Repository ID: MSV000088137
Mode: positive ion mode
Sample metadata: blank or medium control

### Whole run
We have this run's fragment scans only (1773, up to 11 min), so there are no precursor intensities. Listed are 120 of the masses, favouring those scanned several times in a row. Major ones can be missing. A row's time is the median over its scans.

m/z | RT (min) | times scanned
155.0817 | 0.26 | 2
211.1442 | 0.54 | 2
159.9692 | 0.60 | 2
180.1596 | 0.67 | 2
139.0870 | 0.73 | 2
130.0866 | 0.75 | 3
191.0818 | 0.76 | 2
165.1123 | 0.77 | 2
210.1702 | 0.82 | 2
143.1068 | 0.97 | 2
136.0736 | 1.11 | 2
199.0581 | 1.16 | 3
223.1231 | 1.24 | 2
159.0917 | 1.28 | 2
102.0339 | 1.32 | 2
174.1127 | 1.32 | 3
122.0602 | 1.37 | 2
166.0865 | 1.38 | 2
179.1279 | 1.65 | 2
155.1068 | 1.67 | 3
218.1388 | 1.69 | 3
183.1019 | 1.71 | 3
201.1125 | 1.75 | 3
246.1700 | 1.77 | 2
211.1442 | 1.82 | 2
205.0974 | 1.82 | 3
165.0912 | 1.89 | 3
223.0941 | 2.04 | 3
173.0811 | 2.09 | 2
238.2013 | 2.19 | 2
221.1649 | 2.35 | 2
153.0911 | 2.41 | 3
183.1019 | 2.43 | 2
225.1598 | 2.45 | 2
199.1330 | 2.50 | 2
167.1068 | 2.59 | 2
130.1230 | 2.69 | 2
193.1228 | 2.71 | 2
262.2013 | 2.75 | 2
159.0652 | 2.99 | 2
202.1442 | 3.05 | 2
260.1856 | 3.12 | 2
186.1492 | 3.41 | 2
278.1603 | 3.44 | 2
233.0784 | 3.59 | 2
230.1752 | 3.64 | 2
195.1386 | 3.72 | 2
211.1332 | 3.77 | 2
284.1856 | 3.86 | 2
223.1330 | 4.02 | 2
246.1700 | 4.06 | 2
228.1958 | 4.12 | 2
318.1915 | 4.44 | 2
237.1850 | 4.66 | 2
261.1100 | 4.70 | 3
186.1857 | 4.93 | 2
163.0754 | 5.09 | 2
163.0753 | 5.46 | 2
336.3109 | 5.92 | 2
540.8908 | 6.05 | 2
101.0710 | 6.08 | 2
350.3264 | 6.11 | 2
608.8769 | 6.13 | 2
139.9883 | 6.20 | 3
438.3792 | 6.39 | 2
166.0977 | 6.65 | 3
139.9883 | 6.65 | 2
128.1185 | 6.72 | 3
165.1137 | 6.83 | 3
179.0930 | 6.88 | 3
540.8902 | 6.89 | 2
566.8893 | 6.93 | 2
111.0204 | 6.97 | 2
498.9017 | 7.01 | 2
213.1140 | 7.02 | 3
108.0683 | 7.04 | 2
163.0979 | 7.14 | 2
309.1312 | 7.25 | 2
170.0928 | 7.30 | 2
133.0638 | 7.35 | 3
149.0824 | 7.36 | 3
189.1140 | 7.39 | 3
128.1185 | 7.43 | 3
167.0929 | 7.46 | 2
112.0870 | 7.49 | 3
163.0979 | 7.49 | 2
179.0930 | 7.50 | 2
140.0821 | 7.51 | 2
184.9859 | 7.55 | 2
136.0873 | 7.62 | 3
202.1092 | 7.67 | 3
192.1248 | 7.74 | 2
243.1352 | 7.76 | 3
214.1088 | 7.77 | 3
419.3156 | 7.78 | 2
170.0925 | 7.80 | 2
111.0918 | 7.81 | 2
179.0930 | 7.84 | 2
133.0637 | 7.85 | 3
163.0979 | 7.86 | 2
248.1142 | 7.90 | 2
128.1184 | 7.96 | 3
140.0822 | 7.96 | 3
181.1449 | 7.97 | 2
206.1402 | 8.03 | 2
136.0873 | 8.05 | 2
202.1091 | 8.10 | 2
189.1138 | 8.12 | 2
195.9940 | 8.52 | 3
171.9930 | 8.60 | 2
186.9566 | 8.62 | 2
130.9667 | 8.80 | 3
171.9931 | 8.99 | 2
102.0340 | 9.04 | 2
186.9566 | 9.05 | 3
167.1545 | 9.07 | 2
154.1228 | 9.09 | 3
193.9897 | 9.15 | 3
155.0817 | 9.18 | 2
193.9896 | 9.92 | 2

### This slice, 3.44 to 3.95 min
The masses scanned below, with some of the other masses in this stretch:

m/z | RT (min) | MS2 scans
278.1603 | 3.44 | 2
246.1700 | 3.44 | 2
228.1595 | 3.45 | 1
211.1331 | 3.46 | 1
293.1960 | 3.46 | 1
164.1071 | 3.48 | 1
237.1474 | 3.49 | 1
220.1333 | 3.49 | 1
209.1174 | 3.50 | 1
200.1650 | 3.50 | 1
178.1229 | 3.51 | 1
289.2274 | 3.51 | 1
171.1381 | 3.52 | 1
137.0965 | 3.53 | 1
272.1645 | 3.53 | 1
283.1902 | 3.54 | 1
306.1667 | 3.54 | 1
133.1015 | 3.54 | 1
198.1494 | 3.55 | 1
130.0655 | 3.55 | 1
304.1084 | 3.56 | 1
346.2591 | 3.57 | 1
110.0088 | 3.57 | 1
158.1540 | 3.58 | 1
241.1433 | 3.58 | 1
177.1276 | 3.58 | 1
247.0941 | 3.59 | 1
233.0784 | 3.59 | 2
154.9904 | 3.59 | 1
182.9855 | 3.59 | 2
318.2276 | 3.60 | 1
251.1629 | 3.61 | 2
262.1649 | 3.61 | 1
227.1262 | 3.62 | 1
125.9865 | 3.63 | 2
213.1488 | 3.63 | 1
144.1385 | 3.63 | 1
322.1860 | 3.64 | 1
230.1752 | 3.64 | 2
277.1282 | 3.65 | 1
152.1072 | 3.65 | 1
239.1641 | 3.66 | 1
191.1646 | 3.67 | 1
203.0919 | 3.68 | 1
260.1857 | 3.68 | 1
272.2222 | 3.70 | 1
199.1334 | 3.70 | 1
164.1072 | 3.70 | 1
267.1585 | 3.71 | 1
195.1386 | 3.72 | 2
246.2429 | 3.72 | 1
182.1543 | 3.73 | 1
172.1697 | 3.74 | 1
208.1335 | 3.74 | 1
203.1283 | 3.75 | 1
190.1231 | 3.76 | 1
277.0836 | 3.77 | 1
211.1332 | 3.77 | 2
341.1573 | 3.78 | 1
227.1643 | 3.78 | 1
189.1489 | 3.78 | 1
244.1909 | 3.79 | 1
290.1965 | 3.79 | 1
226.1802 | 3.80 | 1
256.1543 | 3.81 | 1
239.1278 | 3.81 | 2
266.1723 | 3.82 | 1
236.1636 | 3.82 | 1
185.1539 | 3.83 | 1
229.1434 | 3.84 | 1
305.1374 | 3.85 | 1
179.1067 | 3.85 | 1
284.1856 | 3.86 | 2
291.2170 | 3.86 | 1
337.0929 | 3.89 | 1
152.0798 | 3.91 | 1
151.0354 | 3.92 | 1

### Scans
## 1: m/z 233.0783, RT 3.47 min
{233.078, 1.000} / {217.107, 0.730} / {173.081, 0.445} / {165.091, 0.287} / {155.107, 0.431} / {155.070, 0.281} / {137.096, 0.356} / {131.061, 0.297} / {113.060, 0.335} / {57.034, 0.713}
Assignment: C11H14NaO4+; most likely C11H14O4 as [M+Na]+. No structure assigned. A better scan would help confirm this.
Candidates for C11H14O4 [M+Na]+, with the chance of each:
Dimethyl carbate, COC(=O)C1C2C=CC(C2)C1C(=O)OC: 0.34
something else: 0.66

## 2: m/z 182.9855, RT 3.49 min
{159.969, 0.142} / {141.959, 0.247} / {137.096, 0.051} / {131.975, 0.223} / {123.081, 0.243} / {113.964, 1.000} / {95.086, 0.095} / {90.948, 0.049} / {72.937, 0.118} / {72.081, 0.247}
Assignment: Probably not a sample metabolite as such: iron adduct ion, FeC5H7N2O2+.

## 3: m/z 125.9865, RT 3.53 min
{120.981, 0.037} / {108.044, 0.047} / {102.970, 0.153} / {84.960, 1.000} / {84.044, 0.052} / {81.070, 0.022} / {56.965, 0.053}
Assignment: Probably not a sample metabolite as such: calcium adduct ion, CaC3H4NO2+.

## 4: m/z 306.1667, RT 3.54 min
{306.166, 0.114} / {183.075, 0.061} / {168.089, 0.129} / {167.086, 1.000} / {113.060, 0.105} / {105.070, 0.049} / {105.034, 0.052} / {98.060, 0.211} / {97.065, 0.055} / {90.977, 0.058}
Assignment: Fragments with one fitting formula: 113.060 C6H9O2+, 98.060 C5H8NO+, 97.065 C6H9O+.

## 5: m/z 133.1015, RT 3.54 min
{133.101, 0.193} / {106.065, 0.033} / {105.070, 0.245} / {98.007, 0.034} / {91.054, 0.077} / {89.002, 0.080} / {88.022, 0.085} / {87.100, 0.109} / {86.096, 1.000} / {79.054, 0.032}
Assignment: Mass differences fit C2H4 to 105.070. Fragments with one fitting formula: 105.070 C8H9+, 91.054 C7H7+.

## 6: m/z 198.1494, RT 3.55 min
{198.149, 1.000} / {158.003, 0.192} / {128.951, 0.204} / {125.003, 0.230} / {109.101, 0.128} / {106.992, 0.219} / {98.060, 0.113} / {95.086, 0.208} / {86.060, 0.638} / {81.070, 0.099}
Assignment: Composition C11H20NO2+; not identified further. A better scan would help confirm this.

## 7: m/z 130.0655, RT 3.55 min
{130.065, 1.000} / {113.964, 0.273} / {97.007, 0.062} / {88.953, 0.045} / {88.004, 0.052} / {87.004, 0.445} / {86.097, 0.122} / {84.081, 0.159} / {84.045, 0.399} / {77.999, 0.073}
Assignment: Ion formula probably C9H8N+. Possibly formed in the source. Much of the strong signal is not assigned to this ion.

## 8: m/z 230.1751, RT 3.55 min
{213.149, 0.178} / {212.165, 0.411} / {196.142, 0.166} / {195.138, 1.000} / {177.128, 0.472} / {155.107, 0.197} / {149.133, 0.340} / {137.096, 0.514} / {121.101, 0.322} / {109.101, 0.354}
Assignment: Fragments: 212.165 C12H22NO2+, 195.138 C12H19O2+, 177.128 C12H17O+, 149.133 C11H17+, 137.096 C9H13O+, 109.101 C8H13+. Composition C12H24NO3+; not identified further.

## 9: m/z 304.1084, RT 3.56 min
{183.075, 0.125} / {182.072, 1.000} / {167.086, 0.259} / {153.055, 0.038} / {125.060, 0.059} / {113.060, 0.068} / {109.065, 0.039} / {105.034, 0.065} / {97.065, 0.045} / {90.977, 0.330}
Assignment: Peaks explained: 182.072 C11H8N3+, 167.086 C13H11+. Ion formula probably C18H14N3O2+.

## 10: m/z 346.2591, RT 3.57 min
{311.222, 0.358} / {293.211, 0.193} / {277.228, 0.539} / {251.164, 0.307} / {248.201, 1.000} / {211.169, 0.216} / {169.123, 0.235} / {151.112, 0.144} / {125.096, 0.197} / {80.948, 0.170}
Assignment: Assigned product ions: 311.222 C18H31O4+, 251.164 C15H23O3+, 248.201 C16H26NO+, 211.169 C13H23O2+, 169.123 C10H17O2+, 125.096 C8H13O+. Composition C18H36NO5+; not identified further.

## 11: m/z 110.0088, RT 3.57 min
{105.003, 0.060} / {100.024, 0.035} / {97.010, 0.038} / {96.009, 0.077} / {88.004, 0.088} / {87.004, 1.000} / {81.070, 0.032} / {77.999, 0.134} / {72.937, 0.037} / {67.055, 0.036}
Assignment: Probably not a sample metabolite as such: magnesium adduct ion, MgC3H4NO2+.

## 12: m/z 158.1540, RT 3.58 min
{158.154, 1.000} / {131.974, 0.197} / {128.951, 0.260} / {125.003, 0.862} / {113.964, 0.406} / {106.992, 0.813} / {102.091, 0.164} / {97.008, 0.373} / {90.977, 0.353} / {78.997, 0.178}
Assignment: Mass differences fit C4H8 to 102.091. Ion formula probably C9H20NO+. Much of the strong signal is not assigned to this ion.

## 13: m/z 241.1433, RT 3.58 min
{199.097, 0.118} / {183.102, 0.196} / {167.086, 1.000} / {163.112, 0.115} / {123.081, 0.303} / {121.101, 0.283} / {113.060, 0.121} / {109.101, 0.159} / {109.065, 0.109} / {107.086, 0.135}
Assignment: Mass differences fit C3H6 to 199.097, C5H8O4 to 109.101. Fragment formulas: 183.102 C10H15O3+, 123.081 C8H11O+, 121.101 C9H13+, 109.101 C8H13+. C13H21O4+; most likely C13H20O4 as [M+H]+. No structure assigned.

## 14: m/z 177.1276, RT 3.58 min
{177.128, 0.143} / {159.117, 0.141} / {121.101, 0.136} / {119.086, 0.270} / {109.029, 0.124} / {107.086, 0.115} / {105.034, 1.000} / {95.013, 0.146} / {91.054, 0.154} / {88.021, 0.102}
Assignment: Composition C12H17O+; not identified further.

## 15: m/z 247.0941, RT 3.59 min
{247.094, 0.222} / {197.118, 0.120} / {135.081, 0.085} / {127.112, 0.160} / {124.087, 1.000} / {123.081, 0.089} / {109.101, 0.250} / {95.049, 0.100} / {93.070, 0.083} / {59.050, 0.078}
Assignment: Ion formula probably C12H16NaO4+. The call may need more than this one scan.

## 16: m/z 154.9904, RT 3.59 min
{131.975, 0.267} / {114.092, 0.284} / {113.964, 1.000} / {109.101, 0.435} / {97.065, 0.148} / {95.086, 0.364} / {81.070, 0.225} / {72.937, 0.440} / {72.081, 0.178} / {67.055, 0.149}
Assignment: Probably not a sample metabolite as such: iron adduct ion, FeC4H7N2O+.

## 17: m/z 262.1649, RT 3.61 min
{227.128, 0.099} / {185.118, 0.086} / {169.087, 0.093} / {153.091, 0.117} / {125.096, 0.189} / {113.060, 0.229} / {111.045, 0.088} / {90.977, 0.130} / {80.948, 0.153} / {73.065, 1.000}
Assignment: Fragment formulas: 227.128 C12H19O4+, 169.087 C9H13O3+, 153.091 C9H13O2+, 125.096 C8H13O+, 113.060 C6H9O2+, 73.065 C4H9O+. C12H24NO5+; most likely C12H20O5 as [M+NH4]+. No structure assigned.

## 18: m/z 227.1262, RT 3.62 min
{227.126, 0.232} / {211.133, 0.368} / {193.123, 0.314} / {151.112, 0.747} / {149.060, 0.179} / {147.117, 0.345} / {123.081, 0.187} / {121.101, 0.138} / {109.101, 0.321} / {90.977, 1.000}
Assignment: Ion formula probably C10H20NaO4+. The call may need more than this one scan. Much of the strong signal is not assigned to this ion.

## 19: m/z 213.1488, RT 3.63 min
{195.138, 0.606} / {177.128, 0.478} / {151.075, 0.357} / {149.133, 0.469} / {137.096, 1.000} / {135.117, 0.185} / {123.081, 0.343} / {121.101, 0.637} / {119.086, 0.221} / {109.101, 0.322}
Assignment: Fragments: 195.138 C12H19O2+, 177.128 C12H17O+, 151.075 C9H11O2+, 149.133 C11H17+, 137.096 C9H13O+, 121.101 C9H13+. C12H21O3+; most likely C12H20O3 as [M+H]+. No structure assigned.

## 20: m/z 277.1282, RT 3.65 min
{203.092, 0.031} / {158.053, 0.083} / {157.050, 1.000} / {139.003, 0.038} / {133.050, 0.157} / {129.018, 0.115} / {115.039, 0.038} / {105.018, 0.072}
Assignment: Fragment formulas: 157.050 C7H9O4+, 133.050 C5H9O4+, 129.018 C5H5O4+. C12H20O7, seen as [M+H]+. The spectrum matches Triethyl citrate, CCOC(=O)CC(O)(CC(=O)OCC)C(=O)OCC (MSI level 2). (Organic acids and derivatives / Carboxylic acids and derivatives)

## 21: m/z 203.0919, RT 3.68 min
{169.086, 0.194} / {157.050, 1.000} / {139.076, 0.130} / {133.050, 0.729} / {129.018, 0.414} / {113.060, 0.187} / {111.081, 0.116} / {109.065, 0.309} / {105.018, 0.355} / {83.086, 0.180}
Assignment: Assigned ions: 157.050 C7H9O4+, 133.050 C5H9O4+, 129.018 C5H5O4+. Ion formula probably C9H15O5+.

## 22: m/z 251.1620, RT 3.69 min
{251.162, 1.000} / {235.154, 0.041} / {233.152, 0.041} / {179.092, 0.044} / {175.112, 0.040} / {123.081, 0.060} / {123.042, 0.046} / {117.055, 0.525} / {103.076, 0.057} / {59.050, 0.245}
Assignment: Fragments: 123.081 C8H11O+, 117.055 C5H9O3+, 59.050 C3H7O+. C13H24NaO3+; most likely C13H24O3 as [M+Na]+. No structure assigned.

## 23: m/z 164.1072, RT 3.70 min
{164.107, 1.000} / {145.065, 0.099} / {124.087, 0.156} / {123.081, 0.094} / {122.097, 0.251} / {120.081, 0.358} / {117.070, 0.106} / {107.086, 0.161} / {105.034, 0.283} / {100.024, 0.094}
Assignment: Mass differences fit C2H2O to 122.097, C3H9N to 105.034. Fragment formulas: 123.081 C8H11O+, 122.097 C8H12N+, 120.081 C8H10N+, 117.070 C9H9+, 107.086 C8H11+, 105.034 C7H5O+. C10H14NO+; most likely C10H13NO as [M+H]+. No structure assigned.

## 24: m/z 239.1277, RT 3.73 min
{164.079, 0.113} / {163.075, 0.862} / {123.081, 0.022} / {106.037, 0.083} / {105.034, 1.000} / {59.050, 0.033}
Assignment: Fragments: 163.075 C10H11O2+, 105.034 C7H5O+. C13H19O4+; most likely C13H18O4 as [M+H]+. No structure assigned. Likely class: Benzene and substituted derivatives.

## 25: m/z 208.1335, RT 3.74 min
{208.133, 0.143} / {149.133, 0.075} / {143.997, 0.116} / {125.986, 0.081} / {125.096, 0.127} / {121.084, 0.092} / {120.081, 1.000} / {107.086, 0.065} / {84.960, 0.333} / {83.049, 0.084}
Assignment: Assigned ions: 125.096 C8H13O+, 120.081 C8H10N+, 83.049 C5H7O+. Composition C12H18NO2+; not identified further.

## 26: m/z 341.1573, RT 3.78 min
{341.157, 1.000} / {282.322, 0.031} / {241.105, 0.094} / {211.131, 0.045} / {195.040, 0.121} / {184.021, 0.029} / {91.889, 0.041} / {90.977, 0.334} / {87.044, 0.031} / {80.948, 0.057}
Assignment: Fragments with one fitting formula: 87.044 C4H7O2+.

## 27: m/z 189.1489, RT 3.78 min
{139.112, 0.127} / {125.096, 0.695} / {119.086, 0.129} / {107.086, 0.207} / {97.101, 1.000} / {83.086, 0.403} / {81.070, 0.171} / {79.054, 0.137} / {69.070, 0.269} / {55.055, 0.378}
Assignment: Fragment formulas: 125.096 C8H13O+, 97.101 C7H13+. C10H21O3+; most likely C10H20O3 as [M+H]+. No structure assigned. Likely class: Fatty Acyls.

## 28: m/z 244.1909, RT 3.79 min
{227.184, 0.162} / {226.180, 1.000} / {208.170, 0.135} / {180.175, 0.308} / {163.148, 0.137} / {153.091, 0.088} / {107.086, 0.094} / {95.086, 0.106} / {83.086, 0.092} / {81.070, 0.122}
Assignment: Fragment formulas: 226.180 C13H24NO2+, 208.170 C13H22NO+, 180.175 C12H22N+, 163.148 C12H19+, 95.086 C7H11+, 81.070 C6H9+. C13H26NO3+; most likely C13H25NO3 as [M+H]+. No structure assigned. Likely class: Fatty Acyls.
Candidates for C13H25NO3 [M+H]+, with the chance of each:
13-amino-13-oxotridecanoic acid, NC(=O)CCCCCCCCCCCC(=O)O (in silico): 0.21
something else: 0.79

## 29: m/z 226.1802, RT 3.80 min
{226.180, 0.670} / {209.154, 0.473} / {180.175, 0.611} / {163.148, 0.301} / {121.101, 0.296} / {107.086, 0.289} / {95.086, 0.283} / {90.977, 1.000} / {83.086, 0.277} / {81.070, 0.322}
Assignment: Comes out with scan 28, and together they fit one molecule, C13H25NO3, as [M+H]+ there and [M+H-H2O]+ here. That would make the ion C13H24NO2+.

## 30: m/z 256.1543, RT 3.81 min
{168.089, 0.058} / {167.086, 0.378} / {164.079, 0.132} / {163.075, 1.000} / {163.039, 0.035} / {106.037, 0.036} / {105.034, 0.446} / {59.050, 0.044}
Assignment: Fragments: 167.086 C13H11+, 163.075 C10H11O2+, 105.034 C7H5O+, 59.050 C3H7O+. C13H22NO4+; most likely C13H18O4 as [M+NH4]+. No structure assigned. Likely class: Benzene and substituted derivatives.
Candidates for C13H18O4 [M+NH4]+, with the chance of each:
1-(2-hydroxypropoxy)propan-2-yl benzoate, CC(O)COCC(C)OC(=O)c1ccccc1: 0.14
1-(1-hydroxypropan-2-yloxy)propan-2-yl benzoate, CC(CO)OCC(C)OC(=O)c1ccccc1: 0.09
2-(2-hydroxypropoxy)propyl benzoate, CC(O)COC(C)COC(=O)c1ccccc1: 0.05
2-(1-hydroxypropan-2-yloxy)propyl benzoate, CC(CO)OC(C)COC(=O)c1ccccc1: 0.04
3-(3-hydroxypropoxy)propyl benzoate, O=C(OCCCOCCCO)c1ccccc1: 0.03
something else: 0.65

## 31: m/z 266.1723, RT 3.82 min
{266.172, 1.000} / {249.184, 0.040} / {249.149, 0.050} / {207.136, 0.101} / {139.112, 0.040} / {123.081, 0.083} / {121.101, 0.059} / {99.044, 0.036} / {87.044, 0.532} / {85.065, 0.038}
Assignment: Appears at about the same time as scan 28, and the two masses fit one molecule, C13H25NO3, as [M+H]+ there and [M+Na]+ here. Without that clue: Fragments with one fitting formula: 139.112 C9H15O+, 99.044 C5H7O2+, 87.044 C4H7O2+, 85.065 C5H9O+.

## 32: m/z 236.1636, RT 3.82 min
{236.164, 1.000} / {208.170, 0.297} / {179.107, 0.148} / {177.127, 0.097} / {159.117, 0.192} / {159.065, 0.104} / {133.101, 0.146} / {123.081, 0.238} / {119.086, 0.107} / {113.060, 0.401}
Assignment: Mass differences fit CO to 208.170. Fragment formulas: 208.170 C13H22NO+, 113.060 C6H9O2+. Ion formula probably C14H22NO2+.

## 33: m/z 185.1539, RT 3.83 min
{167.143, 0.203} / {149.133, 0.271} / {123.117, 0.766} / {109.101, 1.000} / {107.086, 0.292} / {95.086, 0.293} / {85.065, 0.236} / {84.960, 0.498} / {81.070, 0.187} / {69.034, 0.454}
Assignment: Assigned product ions: 123.117 C9H15+, 109.101 C8H13+, 69.034 C4H5O+. C11H21O2+; most likely C11H20O2 as [M+H]+. No structure assigned.
Candidates for C11H20O2 [M+H]+, with the chance of each:
undecane-2,9-dione, CCC(=O)CCCCCCC(C)=O: 0.10
CCC(=O)C1(C)CC(O)CC1(C)C: 0.04
something else: 0.86

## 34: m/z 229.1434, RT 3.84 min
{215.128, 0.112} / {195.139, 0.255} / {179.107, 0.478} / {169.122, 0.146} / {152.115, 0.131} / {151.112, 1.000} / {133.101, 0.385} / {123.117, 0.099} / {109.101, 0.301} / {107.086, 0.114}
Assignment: Fragments: 179.107 C11H15O2+, 151.112 C10H15O+, 133.101 C10H13+, 109.101 C8H13+. C12H21O4+; most likely C12H20O4 as [M+H]+. No structure assigned.

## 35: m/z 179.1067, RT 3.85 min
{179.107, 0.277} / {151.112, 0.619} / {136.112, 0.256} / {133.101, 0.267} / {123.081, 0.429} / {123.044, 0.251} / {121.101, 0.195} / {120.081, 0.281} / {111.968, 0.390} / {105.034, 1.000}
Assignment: Mass differences fit CO to 151.112, CH2O2 to 133.101, C4H8 to 123.044. Ranked ion formulas (unconfirmed): C11H15O2+ 0.82. Under C11H15O2+: fragment formulas: 151.112 C10H15O+, 123.081 C8H11O+, 105.034 C7H5O+.

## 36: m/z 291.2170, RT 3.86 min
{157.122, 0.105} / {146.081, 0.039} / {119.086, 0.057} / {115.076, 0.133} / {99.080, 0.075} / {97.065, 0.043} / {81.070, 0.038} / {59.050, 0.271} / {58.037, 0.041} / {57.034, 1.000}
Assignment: Assigned product ions: 157.122 C9H17O2+, 115.076 C6H11O2+, 59.050 C3H7O+, 57.034 C3H5O+. [M+H]+ of C15H30O5; a weak lead is C=CCOCC(C)OCC(C)OCC(C)OCC(C)O or something close to it.
Candidates for C15H30O5 [M+H]+, with the chance of each:
C=CCOCC(C)OCC(C)OCC(C)OCC(C)O: 0.40
2-[2-[2-(2-prop-2-enoxypropoxy)propoxy]propoxy]propan-1-ol, C=CCOC(C)COC(C)COC(C)COC(C)CO: 0.18
something else: 0.42

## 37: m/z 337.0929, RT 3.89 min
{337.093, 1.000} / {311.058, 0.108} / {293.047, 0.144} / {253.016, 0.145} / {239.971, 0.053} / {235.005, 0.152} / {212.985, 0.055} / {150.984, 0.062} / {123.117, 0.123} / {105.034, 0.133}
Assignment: Fragments with one fitting formula: 123.117 C9H15+.

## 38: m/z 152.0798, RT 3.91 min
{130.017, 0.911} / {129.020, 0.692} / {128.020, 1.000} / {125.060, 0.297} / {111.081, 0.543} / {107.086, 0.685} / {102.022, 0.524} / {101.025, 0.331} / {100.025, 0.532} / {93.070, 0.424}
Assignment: No annotation.

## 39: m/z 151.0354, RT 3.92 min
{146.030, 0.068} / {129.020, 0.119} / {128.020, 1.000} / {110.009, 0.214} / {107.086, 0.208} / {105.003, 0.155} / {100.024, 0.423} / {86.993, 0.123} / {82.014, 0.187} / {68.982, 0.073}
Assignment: Probably not a sample metabolite as such: magnesium adduct ion, MgC5H7N2O2+.

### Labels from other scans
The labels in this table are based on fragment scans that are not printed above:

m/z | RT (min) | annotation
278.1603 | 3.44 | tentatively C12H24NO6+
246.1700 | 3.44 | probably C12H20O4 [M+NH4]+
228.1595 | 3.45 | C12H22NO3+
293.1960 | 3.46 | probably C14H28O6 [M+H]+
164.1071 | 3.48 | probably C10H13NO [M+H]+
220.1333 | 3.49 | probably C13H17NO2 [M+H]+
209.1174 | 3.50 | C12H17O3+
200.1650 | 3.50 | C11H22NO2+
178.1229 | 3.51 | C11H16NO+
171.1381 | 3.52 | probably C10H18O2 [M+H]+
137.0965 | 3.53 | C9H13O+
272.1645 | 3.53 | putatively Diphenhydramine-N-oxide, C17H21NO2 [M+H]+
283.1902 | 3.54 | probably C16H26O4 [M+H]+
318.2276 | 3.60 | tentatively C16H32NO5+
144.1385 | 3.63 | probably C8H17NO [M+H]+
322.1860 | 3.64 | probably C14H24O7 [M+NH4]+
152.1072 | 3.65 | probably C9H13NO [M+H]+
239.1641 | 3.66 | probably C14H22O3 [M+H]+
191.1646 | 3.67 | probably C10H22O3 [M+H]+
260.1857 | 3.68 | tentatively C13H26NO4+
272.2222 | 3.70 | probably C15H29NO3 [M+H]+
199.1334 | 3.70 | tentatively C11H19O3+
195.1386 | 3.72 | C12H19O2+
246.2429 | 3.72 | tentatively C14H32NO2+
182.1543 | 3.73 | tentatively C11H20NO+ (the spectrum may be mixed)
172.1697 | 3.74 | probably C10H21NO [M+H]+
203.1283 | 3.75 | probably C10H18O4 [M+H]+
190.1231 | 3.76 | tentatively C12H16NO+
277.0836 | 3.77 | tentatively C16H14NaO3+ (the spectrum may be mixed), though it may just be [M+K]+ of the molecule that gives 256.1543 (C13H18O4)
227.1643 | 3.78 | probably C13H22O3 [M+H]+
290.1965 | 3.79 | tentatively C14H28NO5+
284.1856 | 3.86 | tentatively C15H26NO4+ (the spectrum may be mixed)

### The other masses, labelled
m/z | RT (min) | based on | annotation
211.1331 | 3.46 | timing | probably [M+H-H2O]+ of the molecule that gives 246.1700 (C12H20O4)
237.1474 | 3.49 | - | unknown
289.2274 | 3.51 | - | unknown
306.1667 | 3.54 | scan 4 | unknown
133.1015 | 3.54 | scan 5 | unknown
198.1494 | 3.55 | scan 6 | probably C11H20NO2+
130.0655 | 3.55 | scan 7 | tentatively C9H8N+ (the spectrum may be mixed)
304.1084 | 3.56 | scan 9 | tentatively C18H14N3O2+
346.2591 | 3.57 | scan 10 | C18H36NO5+
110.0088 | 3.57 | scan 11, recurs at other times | probably a magnesium adduct ion (perhaps background, or a peak's tail)
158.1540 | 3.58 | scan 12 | tentatively C9H20NO+ (the spectrum may be mixed)
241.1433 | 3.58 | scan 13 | probably C13H20O4 [M+H]+
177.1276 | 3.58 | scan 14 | C12H17O+
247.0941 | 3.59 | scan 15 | tentatively C12H16NaO4+
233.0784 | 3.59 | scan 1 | probably C11H14O4 [M+Na]+
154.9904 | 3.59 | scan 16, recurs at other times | probably an iron adduct ion (perhaps background, or a peak's tail)
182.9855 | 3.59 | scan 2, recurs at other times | probably an iron adduct ion (perhaps background, or a peak's tail)
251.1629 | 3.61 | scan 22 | probably C13H24O3 [M+Na]+
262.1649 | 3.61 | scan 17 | probably C12H20O5 [M+NH4]+
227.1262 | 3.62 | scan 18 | tentatively C10H20NaO4+ (the spectrum may be mixed)
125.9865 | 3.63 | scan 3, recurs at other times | probably a calcium adduct ion (perhaps background, or a peak's tail)
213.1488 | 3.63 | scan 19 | probably C12H20O3 [M+H]+
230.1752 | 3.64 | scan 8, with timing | probably [M+NH4]+ of the molecule that gives 213.1488 (C12H20O3)
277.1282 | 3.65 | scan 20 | putatively Triethyl citrate, C12H20O7 [M+H]+, usually a lab contaminant
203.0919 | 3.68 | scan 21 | tentatively C9H15O5+
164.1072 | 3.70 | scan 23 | probably C10H13NO [M+H]+
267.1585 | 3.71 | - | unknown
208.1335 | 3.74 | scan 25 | C12H18NO2+
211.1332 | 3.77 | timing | probably [M+H-H2O]+ of the molecule that gives 229.1434 (C12H20O4)
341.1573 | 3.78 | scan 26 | unknown
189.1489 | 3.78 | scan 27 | probably C10H20O3 [M+H]+
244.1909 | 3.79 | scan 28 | probably C13H25NO3 [M+H]+
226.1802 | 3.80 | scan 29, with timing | probably [M+H-H2O]+ of the molecule that gives 244.1909 (C13H25NO3)
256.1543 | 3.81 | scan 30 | probably C13H18O4 [M+NH4]+
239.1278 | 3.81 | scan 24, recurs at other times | probably C13H18O4 [M+H]+ (perhaps background, or a peak's tail)
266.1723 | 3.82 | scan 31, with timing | probably [M+Na]+ of the molecule that gives 244.1909 (C13H25NO3)
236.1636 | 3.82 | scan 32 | tentatively C14H22NO2+
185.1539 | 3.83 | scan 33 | probably C11H20O2 [M+H]+
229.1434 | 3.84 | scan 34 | probably C12H20O4 [M+H]+
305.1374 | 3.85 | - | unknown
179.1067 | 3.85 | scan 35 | unknown
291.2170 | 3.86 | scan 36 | tentatively C=CCOCC(C)OCC(C)OCC(C)OCC(C)O or an isomer, C15H30O5 [M+H]+, usually a lab contaminant
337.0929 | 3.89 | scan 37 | unknown
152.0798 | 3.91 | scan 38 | unknown
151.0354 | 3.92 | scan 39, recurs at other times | probably a magnesium adduct ion (perhaps background, or a peak's tail)

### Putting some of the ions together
- At 3.44 min, 2 masses probably come from one molecule, C12H20O4: 246.1700 [M+NH4]+ and 211.1331 [M+H-H2O]+.
- At 3.63 min, 2 masses probably come from one molecule, C12H20O3: 213.1488 [M+H]+ and 230.1752 [M+NH4]+.
- At 3.79 min, 3 masses probably come from one molecule, C13H25NO3: 244.1909 [M+H]+, 266.1723 [M+Na]+ and 226.1802 [M+H-H2O]+.
- At 3.84 min, 2 masses probably come from one molecule, C12H20O4: 229.1434 [M+H]+ and 211.1332 [M+H-H2O]+.